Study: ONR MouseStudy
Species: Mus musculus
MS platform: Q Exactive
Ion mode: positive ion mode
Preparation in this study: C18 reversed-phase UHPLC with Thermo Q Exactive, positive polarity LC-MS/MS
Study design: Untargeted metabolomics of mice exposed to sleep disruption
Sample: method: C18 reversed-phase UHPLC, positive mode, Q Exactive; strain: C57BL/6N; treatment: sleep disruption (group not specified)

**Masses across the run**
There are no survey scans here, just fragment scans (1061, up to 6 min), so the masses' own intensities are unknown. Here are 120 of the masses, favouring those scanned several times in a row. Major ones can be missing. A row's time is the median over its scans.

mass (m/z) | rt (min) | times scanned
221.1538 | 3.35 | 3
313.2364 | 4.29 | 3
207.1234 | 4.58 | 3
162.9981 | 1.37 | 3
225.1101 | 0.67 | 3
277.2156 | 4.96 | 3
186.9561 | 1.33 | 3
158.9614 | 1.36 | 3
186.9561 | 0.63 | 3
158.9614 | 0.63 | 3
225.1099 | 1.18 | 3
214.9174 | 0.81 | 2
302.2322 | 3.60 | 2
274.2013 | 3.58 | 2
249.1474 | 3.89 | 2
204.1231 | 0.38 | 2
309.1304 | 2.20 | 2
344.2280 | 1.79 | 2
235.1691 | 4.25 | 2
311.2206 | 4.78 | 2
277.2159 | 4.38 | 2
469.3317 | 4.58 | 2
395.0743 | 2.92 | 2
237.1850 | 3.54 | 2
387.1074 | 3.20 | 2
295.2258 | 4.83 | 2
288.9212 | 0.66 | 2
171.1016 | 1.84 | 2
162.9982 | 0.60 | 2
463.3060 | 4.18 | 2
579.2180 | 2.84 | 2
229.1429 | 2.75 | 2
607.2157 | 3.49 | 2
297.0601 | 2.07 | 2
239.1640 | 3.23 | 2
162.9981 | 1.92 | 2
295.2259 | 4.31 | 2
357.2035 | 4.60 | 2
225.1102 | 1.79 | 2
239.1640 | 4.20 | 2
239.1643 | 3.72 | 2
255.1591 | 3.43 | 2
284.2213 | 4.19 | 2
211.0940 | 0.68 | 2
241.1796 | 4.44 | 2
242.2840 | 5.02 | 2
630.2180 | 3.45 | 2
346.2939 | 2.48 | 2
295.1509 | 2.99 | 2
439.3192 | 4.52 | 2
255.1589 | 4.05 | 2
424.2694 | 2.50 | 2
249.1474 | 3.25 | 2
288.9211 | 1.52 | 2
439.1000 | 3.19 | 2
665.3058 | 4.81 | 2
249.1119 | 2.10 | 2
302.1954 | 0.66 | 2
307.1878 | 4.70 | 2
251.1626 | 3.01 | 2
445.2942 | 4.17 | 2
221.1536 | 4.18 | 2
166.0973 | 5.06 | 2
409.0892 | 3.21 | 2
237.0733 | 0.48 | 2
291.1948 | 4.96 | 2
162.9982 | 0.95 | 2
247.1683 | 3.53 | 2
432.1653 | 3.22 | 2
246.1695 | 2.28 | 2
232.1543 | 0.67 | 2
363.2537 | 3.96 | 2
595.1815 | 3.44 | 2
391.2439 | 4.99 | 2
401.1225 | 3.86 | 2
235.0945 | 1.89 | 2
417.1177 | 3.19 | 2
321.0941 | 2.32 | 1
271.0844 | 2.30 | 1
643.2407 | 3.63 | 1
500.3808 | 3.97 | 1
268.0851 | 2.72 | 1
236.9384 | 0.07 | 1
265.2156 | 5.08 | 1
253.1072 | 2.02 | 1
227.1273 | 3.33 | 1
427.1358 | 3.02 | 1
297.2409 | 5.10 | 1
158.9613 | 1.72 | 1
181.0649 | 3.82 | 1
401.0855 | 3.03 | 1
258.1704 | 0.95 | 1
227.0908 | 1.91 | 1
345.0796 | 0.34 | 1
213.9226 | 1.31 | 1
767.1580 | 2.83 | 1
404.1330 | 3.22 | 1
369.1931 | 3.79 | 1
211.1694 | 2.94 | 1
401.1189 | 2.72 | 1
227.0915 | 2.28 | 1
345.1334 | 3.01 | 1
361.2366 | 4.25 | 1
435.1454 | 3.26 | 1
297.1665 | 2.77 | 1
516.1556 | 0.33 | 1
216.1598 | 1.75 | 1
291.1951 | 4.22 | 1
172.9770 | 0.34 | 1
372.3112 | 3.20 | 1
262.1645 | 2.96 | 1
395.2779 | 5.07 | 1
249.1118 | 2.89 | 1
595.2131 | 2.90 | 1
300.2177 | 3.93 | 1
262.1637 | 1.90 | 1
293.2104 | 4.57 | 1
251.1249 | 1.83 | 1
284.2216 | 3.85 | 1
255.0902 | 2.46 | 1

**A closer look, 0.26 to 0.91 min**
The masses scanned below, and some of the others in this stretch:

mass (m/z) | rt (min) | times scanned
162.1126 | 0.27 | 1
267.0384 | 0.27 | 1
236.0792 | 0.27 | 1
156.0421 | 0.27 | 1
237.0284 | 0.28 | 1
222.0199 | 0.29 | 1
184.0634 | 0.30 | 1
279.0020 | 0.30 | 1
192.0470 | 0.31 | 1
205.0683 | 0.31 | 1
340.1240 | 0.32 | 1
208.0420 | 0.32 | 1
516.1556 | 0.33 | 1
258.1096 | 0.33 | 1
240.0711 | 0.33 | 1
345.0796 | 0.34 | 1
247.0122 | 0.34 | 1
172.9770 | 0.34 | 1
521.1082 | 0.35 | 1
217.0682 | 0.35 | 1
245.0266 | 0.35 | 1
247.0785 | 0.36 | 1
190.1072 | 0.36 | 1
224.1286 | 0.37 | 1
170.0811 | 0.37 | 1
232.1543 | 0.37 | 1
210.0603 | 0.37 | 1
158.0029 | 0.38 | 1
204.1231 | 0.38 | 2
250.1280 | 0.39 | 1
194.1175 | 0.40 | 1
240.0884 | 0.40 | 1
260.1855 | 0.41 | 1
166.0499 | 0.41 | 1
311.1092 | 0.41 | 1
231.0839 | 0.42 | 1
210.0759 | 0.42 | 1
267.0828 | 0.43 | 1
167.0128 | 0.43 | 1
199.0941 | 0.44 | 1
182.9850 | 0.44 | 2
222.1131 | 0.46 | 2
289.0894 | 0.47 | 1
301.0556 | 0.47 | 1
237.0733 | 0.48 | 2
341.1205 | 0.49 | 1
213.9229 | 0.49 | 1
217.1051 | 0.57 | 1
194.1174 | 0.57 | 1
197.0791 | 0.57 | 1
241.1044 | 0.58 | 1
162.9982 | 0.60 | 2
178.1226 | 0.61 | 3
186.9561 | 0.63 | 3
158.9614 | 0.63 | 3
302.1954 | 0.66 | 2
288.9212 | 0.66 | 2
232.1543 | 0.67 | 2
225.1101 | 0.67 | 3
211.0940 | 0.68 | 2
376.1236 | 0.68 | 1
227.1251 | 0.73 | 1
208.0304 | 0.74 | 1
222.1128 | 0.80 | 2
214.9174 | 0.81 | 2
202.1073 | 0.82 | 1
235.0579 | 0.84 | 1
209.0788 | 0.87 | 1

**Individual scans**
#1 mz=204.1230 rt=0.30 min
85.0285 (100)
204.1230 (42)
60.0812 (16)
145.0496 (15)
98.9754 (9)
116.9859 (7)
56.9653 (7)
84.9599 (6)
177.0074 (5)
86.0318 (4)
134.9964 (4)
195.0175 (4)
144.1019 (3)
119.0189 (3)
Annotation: Composition C9H18NO4+; not identified further. This scan alone may not settle the call.
Fragment ions: 60.0812: C3H10N+ (loss of C6H8O4) | 85.0285: C4H5O2+ (loss of C5H13NO2) | 145.0496: C6H9O4+ (loss of C3H9N) | 204.1230: C9H18NO4+ precursor

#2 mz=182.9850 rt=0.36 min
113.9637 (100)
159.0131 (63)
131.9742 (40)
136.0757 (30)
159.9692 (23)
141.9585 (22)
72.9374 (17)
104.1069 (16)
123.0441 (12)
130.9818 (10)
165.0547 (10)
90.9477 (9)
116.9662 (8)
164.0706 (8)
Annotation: Likely iron adduct ion: FeC5H7N2O2+.

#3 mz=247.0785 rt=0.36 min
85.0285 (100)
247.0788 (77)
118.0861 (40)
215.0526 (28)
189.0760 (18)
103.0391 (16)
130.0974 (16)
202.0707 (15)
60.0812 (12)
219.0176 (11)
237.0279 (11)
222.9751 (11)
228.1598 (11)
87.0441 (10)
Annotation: Losses from the precursor: CH4O to 215.0526. By mass alone: 103.0391 C4H7O3+, 87.0441 C4H7O2+, 85.0285 C4H5O2+.

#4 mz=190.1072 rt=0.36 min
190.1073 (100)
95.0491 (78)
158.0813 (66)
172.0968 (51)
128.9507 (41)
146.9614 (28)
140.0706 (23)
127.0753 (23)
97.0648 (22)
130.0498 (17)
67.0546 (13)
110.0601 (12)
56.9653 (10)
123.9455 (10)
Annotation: Composition C8H16NO4+; not identified further.
Fragment ions: 67.0546: C5H7+ (loss of C3H9NO4) | 95.0491: C6H7O+ | 97.0648: C6H9O+ (loss of C2H7NO3) | 110.0601: C6H8NO+ | 127.0753: C7H11O2+ (loss of CH5NO2) | 130.0498: C5H8NO3+ (loss of C3H8O) | 140.0706: C7H10NO2+ | 158.0813: C7H12NO3+ (loss of CH4O) | 172.0968: C8H14NO3+ (loss of H2O) | 190.1073: C8H16NO4+ precursor

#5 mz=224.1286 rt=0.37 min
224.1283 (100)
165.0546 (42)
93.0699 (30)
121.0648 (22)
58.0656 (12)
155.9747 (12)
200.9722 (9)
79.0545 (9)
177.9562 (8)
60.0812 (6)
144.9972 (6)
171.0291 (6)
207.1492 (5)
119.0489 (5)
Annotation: Composition C12H18NO3+; not identified further.
Fragment ions: 58.0656: C3H8N+ (loss of C9H10O3) | 60.0812: C3H10N+ (loss of C9H8O3) | 79.0545: C6H7+ (loss of C6H11NO3) | 93.0699: C7H9+ (loss of C5H9NO3) | 119.0489: C8H7O+ (loss of C4H11NO2) | 121.0648: C8H9O+ (loss of C4H9NO2) | 165.0546: C9H9O3+ (loss of C3H9N) | 224.1283: C12H18NO3+ precursor

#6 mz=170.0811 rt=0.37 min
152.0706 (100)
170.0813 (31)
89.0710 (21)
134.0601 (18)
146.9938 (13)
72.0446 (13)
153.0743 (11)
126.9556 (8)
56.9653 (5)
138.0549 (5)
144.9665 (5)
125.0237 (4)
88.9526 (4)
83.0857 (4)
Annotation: [M+H]+ of C8H11NO3; best candidate, uncertain: pyridoxine, Cc1ncc(CO)c(CO)c1O.
Fragment ions: 72.0446: C3H6NO+ (loss of C5H6O2) | 83.0857: C6H11+ (loss of C2HNO3) | 125.0237: C6H5O3+ (loss of C2H7N) | 134.0601: C8H8NO+ (loss of 2 H2O) | 138.0549: C7H8NO2+ (loss of CH4O) | 152.0706: C8H10NO2+ (loss of H2O) | 170.0813: C8H12NO3+ precursor
Candidates for C8H11NO3 [M+H]+, with the chance of each: 66% pyridoxine, Cc1ncc(CO)c(CO)c1O | 34% none of these

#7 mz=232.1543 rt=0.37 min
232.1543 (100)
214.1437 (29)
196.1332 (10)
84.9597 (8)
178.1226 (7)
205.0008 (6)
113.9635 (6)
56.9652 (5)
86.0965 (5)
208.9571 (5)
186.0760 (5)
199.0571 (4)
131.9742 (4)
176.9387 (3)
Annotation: Composition C11H22NO4+; not identified further.
Fragment ions: 86.0965: C5H12N+ (loss of C6H10O4) | 178.1226: C11H16NO+ (loss of 3 H2O) | 196.1332: C11H18NO2+ (loss of 2 H2O) | 214.1437: C11H20NO3+ (loss of H2O) | 232.1543: C11H22NO4+ precursor

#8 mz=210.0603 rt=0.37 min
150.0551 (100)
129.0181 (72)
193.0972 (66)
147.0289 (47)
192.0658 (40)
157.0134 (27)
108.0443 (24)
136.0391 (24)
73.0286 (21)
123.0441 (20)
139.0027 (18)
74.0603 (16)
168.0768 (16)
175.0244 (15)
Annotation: Tentative composition C6H12NO7+.

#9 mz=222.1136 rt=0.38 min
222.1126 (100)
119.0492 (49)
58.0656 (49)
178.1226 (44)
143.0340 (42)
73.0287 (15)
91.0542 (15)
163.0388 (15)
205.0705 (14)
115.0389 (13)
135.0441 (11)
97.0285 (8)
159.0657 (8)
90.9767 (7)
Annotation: Tentative composition C12H16NO3+. This scan alone may not settle the call.
Fragment ions: 58.0656: C3H8N+ (loss of C9H8O3) | 73.0287: C3H5O2+ (loss of C9H11NO) | 91.0542: C7H7+ (loss of C5H9NO3) | 97.0285: C5H5O2+ (loss of C7H11NO) | 115.0389: C5H7O3+ (loss of C7H9N) | 119.0492: C8H7O+ (loss of C4H9NO2) | 135.0441: C8H7O2+ (loss of C4H9NO) | 163.0388: C9H7O3+ (loss of C3H9N) | 178.1226: C11H16NO+ (loss of CO2) | 222.1126: C12H16NO3+ precursor
Candidates for C12H16NO3 [M]+, with the chance of each: 6% C[N+](C)(C)CC(=O)c1ccc(C(=O)O)cc1 (in silico) | 4% C[N+](C)(C)C(C(=O)O)C(=O)c1ccccc1 (in silico) | 90% none of these

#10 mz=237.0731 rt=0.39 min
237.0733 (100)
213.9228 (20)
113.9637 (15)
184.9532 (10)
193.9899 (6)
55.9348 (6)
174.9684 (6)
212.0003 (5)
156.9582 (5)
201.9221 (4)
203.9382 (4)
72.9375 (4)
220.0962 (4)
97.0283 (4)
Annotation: Tentative composition C10H14NaO5+. Another ion of the same compound would help confirm this.

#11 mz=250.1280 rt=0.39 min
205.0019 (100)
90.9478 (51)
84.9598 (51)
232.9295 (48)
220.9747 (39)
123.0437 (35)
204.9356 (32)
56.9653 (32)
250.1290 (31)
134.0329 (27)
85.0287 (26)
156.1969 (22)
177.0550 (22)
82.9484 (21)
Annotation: Composition C10H20NO6+; not identified further. This scan alone may not settle the call. Much of the strong signal is not assigned to this ion.

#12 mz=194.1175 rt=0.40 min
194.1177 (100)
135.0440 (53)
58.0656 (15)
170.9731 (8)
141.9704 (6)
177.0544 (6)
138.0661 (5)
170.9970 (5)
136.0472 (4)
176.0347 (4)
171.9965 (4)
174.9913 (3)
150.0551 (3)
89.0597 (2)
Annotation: Likely formula C11H15NO2 ([M+H]+, ion C11H16NO2+).
Fragment ions: 58.0656: C3H8N+ (loss of C8H8O2) | 135.0440: C8H7O2+ (loss of C3H9N) | 150.0551: C8H8NO2+ (loss of C3H8) | 194.1177: C11H16NO2+ precursor

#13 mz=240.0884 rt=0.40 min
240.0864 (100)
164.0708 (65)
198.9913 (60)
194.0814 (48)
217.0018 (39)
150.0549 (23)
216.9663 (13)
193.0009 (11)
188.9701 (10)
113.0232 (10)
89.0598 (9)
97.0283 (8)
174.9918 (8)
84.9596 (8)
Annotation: By mass alone: 113.0232 C5H5O3+, 89.0598 C4H9O2+.

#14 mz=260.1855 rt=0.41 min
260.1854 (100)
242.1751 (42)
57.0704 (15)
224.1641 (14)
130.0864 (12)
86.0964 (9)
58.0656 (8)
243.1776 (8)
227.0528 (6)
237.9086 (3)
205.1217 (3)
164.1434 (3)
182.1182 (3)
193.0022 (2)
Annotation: Tentative composition C13H26NO4+.
Fragment ions: 57.0704: C4H9+ | 58.0656: C3H8N+ | 86.0964: C5H12N+ (loss of C8H14O4) | 130.0864: C6H12NO2+ (loss of C7H14O2) | 164.1434: C11H18N+ | 182.1182: C10H16NO2+ | 224.1641: C13H22NO2+ (loss of 2 H2O) | 242.1751: C13H24NO3+ (loss of H2O) | 260.1854: C13H26NO4+ precursor

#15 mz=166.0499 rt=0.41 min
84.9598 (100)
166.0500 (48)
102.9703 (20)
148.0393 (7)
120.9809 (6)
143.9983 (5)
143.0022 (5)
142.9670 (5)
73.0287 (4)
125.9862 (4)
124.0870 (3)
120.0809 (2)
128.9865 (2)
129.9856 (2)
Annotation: Likely calcium adduct ion: CaC2H12N3O3+.

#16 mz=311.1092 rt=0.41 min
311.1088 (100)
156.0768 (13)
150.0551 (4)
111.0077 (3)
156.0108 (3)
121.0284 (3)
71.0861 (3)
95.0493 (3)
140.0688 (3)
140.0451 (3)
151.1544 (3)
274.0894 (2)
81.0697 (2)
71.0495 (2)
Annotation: By mass alone: 140.0451 C5H6N3O2+, 111.0077 C5H3O3+, 81.0697 C6H9+, 71.0861 C5H11+, 71.0495 C4H7O+. Formula candidates: C11H15N6O5+, score 0.38.

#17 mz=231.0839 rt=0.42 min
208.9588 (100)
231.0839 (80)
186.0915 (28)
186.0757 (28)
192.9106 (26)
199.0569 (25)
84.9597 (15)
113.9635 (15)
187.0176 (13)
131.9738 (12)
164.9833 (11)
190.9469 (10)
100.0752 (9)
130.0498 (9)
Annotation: Losses from the precursor: CH4O to 199.0569.

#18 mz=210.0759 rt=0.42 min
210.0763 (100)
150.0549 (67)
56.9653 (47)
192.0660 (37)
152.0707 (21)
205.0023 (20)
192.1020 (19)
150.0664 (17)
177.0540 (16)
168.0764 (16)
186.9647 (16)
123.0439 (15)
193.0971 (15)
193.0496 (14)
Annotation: Likely formula C10H11NO4 ([M+H]+, ion C10H12NO4+).

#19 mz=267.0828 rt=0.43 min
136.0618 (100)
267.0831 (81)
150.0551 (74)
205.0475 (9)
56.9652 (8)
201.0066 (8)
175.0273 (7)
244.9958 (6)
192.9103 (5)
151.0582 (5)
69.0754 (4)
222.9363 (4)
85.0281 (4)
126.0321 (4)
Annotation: Tentative composition C11H16NaO6+. Another ion of the same compound would help confirm this. Much of the strong signal is not assigned to this ion.

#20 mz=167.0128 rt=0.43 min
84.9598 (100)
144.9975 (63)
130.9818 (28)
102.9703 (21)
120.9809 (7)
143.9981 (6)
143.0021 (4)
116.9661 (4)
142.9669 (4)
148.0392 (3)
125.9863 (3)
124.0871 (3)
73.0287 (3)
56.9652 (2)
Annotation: Reads as inorganic or metal-containing ion.

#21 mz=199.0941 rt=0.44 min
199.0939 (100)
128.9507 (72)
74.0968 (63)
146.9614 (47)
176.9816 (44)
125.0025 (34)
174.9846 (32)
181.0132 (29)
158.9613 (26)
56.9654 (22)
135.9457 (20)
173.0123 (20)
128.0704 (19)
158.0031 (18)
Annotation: Unassigned.

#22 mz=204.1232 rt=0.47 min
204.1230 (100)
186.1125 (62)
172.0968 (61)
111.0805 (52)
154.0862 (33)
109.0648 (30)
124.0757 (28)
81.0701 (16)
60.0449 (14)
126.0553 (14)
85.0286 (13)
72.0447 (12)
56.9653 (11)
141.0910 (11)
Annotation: Tentative composition C9H18NO4+.
Fragment ions: 60.0449: C2H6NO+ (loss of C7H12O3) | 72.0447: C3H6NO+ (loss of C6H12O3) | 81.0701: C6H9+ (loss of C3H9NO4) | 85.0286: C4H5O2+ (loss of C5H13NO2) | 109.0648: C7H9O+ | 111.0805: C7H11O+ (loss of C2H7NO3) | 124.0757: C7H10NO+ | 126.0553: C6H8NO2+ | 141.0910: C8H13O2+ (loss of CH5NO2) | 154.0862: C8H12NO2+ | 172.0968: C8H14NO3+ (loss of CH4O) | 186.1125: C9H16NO3+ (loss of H2O) | 204.1230: C9H18NO4+ precursor

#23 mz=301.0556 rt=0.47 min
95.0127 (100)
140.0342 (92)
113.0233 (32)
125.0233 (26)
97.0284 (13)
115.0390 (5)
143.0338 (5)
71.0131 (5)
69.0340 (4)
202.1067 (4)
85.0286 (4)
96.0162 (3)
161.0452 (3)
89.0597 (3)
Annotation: Losses from the precursor: C6H8O6 to 125.0233. By mass alone: 140.0342 C6H6NO3+, 115.0390 C5H7O3+, 113.0233 C5H5O3+, 95.0127 C5H3O2+. Formula candidates: C9H15N2NaO6P+, score 0.20.

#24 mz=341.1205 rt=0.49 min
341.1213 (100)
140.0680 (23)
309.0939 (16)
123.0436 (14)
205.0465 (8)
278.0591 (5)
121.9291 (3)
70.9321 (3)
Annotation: Likely formula C14H22O8 ([M+Na]+, ion C14H22NaO8+). This scan alone may not settle the call.
Fragment ions: 123.0436: C7H7O2+ | 205.0465: C9H10NaO4+ (loss of C5H12O4) | 309.0939: C13H18NaO7+ (loss of CH4O) | 341.1213: C14H22NaO8+ precursor

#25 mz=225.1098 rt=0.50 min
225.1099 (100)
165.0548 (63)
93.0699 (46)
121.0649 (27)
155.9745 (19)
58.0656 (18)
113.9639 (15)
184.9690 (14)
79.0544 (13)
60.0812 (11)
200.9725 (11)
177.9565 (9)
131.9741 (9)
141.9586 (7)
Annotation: Likely formula C10H18O4 ([M+Na]+, ion C10H18NaO4+).

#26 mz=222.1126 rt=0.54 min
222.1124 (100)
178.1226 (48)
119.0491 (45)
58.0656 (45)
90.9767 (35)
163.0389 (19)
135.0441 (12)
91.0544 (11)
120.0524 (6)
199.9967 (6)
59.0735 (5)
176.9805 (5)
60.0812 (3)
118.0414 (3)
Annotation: Composition C12H16NO3+; not identified further.
Fragment ions: 58.0656: C3H8N+ (loss of C9H8O3) | 60.0812: C3H10N+ (loss of C9H6O3) | 91.0544: C7H7+ (loss of C5H9NO3) | 119.0491: C8H7O+ (loss of C4H9NO2) | 135.0441: C8H7O2+ (loss of C4H9NO) | 163.0389: C9H7O3+ (loss of C3H9N) | 178.1226: C11H16NO+ (loss of CO2) | 222.1124: C12H16NO3+ precursor
Candidates for C12H16NO3 [M]+, with the chance of each: 9% C[N+](C)(C)CC(=O)c1ccc(C(=O)O)cc1 (in silico) | 7% C[N+](C)(C)C(C(=O)O)C(=O)c1ccccc1 (in silico) | 84% none of these

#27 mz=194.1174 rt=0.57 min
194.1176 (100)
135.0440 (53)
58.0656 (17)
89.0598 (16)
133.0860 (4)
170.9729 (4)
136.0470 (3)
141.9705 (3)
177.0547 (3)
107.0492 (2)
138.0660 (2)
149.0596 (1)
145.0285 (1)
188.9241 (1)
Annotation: Composition C11H16NO2+; not identified further.
Fragment ions: 58.0656: C3H8N+ (loss of C8H8O2) | 107.0492: C7H7O+ (loss of C4H9NO) | 135.0440: C8H7O2+ (loss of C3H9N) | 194.1176: C11H16NO2+ precursor
Candidates for C11H16NO2 [M]+, with the chance of each: 15% (4-carboxyphenyl)methyl-trimethylazanium, C[N+](C)(C)Cc1ccc(C(=O)O)cc1 | 85% none of these

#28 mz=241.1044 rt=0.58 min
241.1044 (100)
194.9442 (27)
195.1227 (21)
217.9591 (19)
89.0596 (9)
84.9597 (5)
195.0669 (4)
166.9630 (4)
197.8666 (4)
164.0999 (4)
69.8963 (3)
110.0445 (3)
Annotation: Tentative composition C10H18NaO5+. Another ion of the same compound would help confirm this.

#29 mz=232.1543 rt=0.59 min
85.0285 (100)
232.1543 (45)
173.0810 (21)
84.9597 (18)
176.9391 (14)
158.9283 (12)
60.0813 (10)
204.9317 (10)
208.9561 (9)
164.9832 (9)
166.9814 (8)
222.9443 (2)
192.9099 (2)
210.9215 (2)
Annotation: Fragments are those of a acylcarnitine. Mass fits CAR 4:0, C11H21NO4, as [M+H]+.
Fragment ions: 60.0813: C3H10N+ (loss of C8H12O4) | 85.0285: C4H5O2+ (loss of C7H17NO2) | 173.0810: C8H13O4+ (loss of C3H9N) | 232.1543: C11H22NO4+ precursor

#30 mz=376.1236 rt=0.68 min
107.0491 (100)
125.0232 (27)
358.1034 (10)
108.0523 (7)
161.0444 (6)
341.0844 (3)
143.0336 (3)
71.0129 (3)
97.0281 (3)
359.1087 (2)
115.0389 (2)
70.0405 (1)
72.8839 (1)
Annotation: Likely formula C15H18O10 ([M+NH4]+, ion C15H22NO10+).
Fragment ions: 107.0491: C7H7O+ | 125.0232: C6H5O3+ | 161.0444: C6H9O5+

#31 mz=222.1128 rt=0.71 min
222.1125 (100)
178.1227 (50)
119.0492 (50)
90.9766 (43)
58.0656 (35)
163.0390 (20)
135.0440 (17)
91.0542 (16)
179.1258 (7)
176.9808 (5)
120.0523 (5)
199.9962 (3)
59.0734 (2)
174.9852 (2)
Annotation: Composition C12H16NO3+; not identified further.
Fragment ions: 58.0656: C3H8N+ (loss of C9H8O3) | 91.0542: C7H7+ (loss of C5H9NO3) | 119.0492: C8H7O+ (loss of C4H9NO2) | 135.0440: C8H7O2+ (loss of C4H9NO) | 163.0390: C9H7O3+ (loss of C3H9N) | 178.1227: C11H16NO+ (loss of CO2) | 222.1125: C12H16NO3+ precursor
Candidates for C12H16NO3 [M]+, with the chance of each: 9% C[N+](C)(C)CC(=O)c1ccc(C(=O)O)cc1 (in silico) | 7% C[N+](C)(C)C(C(=O)O)C(=O)c1ccccc1 (in silico) | 84% none of these

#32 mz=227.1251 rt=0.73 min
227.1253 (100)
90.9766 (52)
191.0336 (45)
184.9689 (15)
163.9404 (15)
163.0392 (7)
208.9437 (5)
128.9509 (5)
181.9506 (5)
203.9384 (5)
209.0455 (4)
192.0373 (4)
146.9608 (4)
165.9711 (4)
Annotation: Not annotated.

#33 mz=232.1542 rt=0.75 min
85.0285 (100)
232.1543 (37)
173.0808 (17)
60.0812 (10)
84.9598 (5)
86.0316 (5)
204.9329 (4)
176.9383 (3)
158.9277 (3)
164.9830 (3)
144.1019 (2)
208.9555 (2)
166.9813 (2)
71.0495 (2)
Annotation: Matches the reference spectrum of CAR 4:0: C11H21NO4, ion [M+H]+.
Fragment ions: 60.0812: C3H10N+ (loss of C8H12O4) | 71.0495: C4H7O+ (loss of C7H15NO3) | 85.0285: C4H5O2+ (loss of C7H17NO2) | 144.1019: C7H14NO2+ (loss of C4H8O2) | 173.0808: C8H13O4+ (loss of C3H9N) | 232.1543: C11H22NO4+ precursor

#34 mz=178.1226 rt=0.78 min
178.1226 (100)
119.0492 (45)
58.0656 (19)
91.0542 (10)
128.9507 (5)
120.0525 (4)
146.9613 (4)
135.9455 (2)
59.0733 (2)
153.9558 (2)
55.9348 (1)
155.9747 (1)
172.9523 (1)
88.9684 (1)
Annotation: Composition C11H16NO+; not identified further.
Fragment ions: 58.0656: C3H8N+ (loss of C8H8O) | 91.0542: C7H7+ (loss of C4H9NO) | 119.0492: C8H7O+ (loss of C3H9N) | 178.1226: C11H16NO+ precursor
Candidates for C11H16NO [M]+, with the chance of each: 34% (3-formylphenyl)methyl-trimethylazanium, C[N+](C)(C)Cc1cccc(C=O)c1 | 27% (2-formylphenyl)methyl-trimethylazanium, C[N+](C)(C)Cc1ccccc1C=O | 16% trimethyl(phenacyl)azanium, C[N+](C)(C)CC(=O)c1ccccc1 | 4% (4-formylphenyl)methyl-trimethylazanium, C[N+](C)(C)Cc1ccc(C=O)cc1 | 19% none of these

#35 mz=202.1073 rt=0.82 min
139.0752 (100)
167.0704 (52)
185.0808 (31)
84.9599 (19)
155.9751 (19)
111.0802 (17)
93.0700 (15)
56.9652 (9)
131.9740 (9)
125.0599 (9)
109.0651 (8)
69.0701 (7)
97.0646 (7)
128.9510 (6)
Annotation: Likely formula C9H12O4 ([M+NH4]+, ion C9H16NO4+).
Fragment ions: 69.0701: C5H9+ (loss of C4H7NO4) | 93.0700: C7H9+ (loss of C2H7NO4) | 97.0646: C6H9O+ (loss of C3H7NO3) | 109.0651: C7H9O+ (loss of C2H7NO3) | 111.0802: C7H11O+ (loss of C2H5NO3) | 125.0599: C7H9O2+ (loss of C2H7NO2) | 139.0752: C8H11O2+ (loss of CH5NO2) | 167.0704: C9H11O3+ (loss of H2O + NH3) | 185.0808: C9H13O4+ (loss of NH3)
Candidates for C9H12O4 [M+NH4]+, with the chance of each: 7% 6-(5-oxooxolan-2-yl)oxan-2-one, O=C1CCCC(C2CCC(=O)O2)O1 | 3% CC1(C2CCC(=O)O2)CCC(=O)O1 (in silico) | 90% none of these

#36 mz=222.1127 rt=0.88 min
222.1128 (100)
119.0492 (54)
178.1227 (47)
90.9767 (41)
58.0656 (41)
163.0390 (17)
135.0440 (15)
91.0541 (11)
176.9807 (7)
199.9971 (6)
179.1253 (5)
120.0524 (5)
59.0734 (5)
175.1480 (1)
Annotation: Composition C12H16NO3+; not identified further.
Fragment ions: 58.0656: C3H8N+ (loss of C9H8O3) | 91.0541: C7H7+ (loss of C5H9NO3) | 119.0492: C8H7O+ (loss of C4H9NO2) | 135.0440: C8H7O2+ (loss of C4H9NO) | 163.0390: C9H7O3+ (loss of C3H9N) | 178.1227: C11H16NO+ (loss of CO2) | 222.1128: C12H16NO3+ precursor
Candidates for C12H16NO3 [M]+, with the chance of each: 9% C[N+](C)(C)CC(=O)c1ccc(C(=O)O)cc1 (in silico) | 7% C[N+](C)(C)C(C(=O)O)C(=O)c1ccccc1 (in silico) | 84% none of these

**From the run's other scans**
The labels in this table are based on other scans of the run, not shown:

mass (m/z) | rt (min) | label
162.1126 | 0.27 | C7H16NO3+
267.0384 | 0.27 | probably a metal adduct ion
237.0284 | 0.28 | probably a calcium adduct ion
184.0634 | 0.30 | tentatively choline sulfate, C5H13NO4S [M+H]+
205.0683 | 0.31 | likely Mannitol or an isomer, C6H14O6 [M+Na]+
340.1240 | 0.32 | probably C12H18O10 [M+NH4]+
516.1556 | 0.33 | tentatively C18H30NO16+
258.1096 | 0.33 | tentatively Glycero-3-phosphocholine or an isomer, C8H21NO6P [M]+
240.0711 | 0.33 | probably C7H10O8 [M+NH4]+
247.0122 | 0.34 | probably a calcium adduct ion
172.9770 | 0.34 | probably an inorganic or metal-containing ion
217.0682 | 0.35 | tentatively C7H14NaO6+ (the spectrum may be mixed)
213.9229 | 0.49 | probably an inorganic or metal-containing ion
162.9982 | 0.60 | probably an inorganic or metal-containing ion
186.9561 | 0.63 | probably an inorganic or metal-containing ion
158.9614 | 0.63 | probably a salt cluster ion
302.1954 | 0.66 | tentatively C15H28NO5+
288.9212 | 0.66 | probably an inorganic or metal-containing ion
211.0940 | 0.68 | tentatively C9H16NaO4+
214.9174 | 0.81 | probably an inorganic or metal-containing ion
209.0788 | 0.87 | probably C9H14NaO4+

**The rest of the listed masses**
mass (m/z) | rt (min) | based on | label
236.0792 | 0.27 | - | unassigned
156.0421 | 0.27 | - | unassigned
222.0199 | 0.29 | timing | probably [M+K]+ of the molecule that gives 184.0634 (tentatively choline sulfate)
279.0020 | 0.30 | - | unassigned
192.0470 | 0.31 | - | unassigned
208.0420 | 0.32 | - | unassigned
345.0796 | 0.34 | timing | probably [M+Na]+ of the molecule that gives 340.1240 (C12H18O10)
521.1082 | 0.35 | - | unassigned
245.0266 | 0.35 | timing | probably [M+Na]+ of the molecule that gives 240.0711 (C7H10O8)
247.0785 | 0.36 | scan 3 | unassigned
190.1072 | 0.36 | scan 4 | C8H16NO4+
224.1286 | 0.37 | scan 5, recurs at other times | C12H18NO3+ (perhaps background, or a peak's tail)
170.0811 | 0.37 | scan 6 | tentatively pyridoxine, C8H11NO3 [M+H]+
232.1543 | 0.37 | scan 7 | C11H22NO4+
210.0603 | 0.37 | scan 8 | tentatively C6H12NO7+
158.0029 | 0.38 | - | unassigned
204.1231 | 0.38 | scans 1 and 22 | probably C9H18NO4+
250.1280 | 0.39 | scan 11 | probably C10H20NO6+ (the spectrum may be mixed)
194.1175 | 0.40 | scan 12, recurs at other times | probably C11H15NO2 [M+H]+ (perhaps background, or a peak's tail)
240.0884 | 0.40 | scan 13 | unassigned
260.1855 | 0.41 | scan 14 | tentatively C13H26NO4+
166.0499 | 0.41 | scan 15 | probably a calcium adduct ion
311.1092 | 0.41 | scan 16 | unassigned
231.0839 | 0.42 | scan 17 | unassigned
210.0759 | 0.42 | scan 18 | probably C10H11NO4 [M+H]+
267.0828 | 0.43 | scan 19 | tentatively C11H16NaO6+ (the spectrum may be mixed)
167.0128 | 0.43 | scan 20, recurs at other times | probably an inorganic or metal-containing ion (perhaps background, or a peak's tail)
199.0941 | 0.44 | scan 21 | unassigned
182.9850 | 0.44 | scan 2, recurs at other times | probably an iron adduct ion (perhaps background, or a peak's tail)
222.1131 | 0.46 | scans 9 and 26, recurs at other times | tentatively C12H16NO3+ (perhaps background, or a peak's tail)
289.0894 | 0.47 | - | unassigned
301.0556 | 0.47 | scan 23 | unassigned
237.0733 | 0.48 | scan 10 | tentatively C10H14NaO5+
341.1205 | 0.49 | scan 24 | probably C14H22O8 [M+Na]+
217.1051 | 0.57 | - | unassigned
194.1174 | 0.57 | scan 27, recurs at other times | C11H16NO2+ (perhaps background, or a peak's tail)
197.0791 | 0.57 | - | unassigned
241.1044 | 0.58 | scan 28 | tentatively C10H18NaO5+
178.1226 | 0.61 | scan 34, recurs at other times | C11H16NO+ (perhaps background, or a peak's tail)
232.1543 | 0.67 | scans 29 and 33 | CAR 4:0, C11H21NO4 [M+H]+
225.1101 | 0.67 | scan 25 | probably C10H18O4 [M+Na]+
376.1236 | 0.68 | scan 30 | probably C15H18O10 [M+NH4]+
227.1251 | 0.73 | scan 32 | unassigned
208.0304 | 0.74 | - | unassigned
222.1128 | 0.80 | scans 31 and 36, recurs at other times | C12H16NO3+ (perhaps background, or a peak's tail)
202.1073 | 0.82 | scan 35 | probably C9H12O4 [M+NH4]+
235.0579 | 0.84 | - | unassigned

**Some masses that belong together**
- At 0.30 min, 2 masses probably come from one molecule, tentatively choline sulfate (C5H13NO4S): 184.0634 [M+H]+ and 222.0199 [M+K]+.
- At 0.32 min, 2 masses probably come from one molecule, C12H18O10: 340.1240 [M+NH4]+ and 345.0796 [M+Na]+.
- At 0.33 min, 2 masses probably come from one molecule, C7H10O8: 240.0711 [M+NH4]+ and 245.0266 [M+Na]+.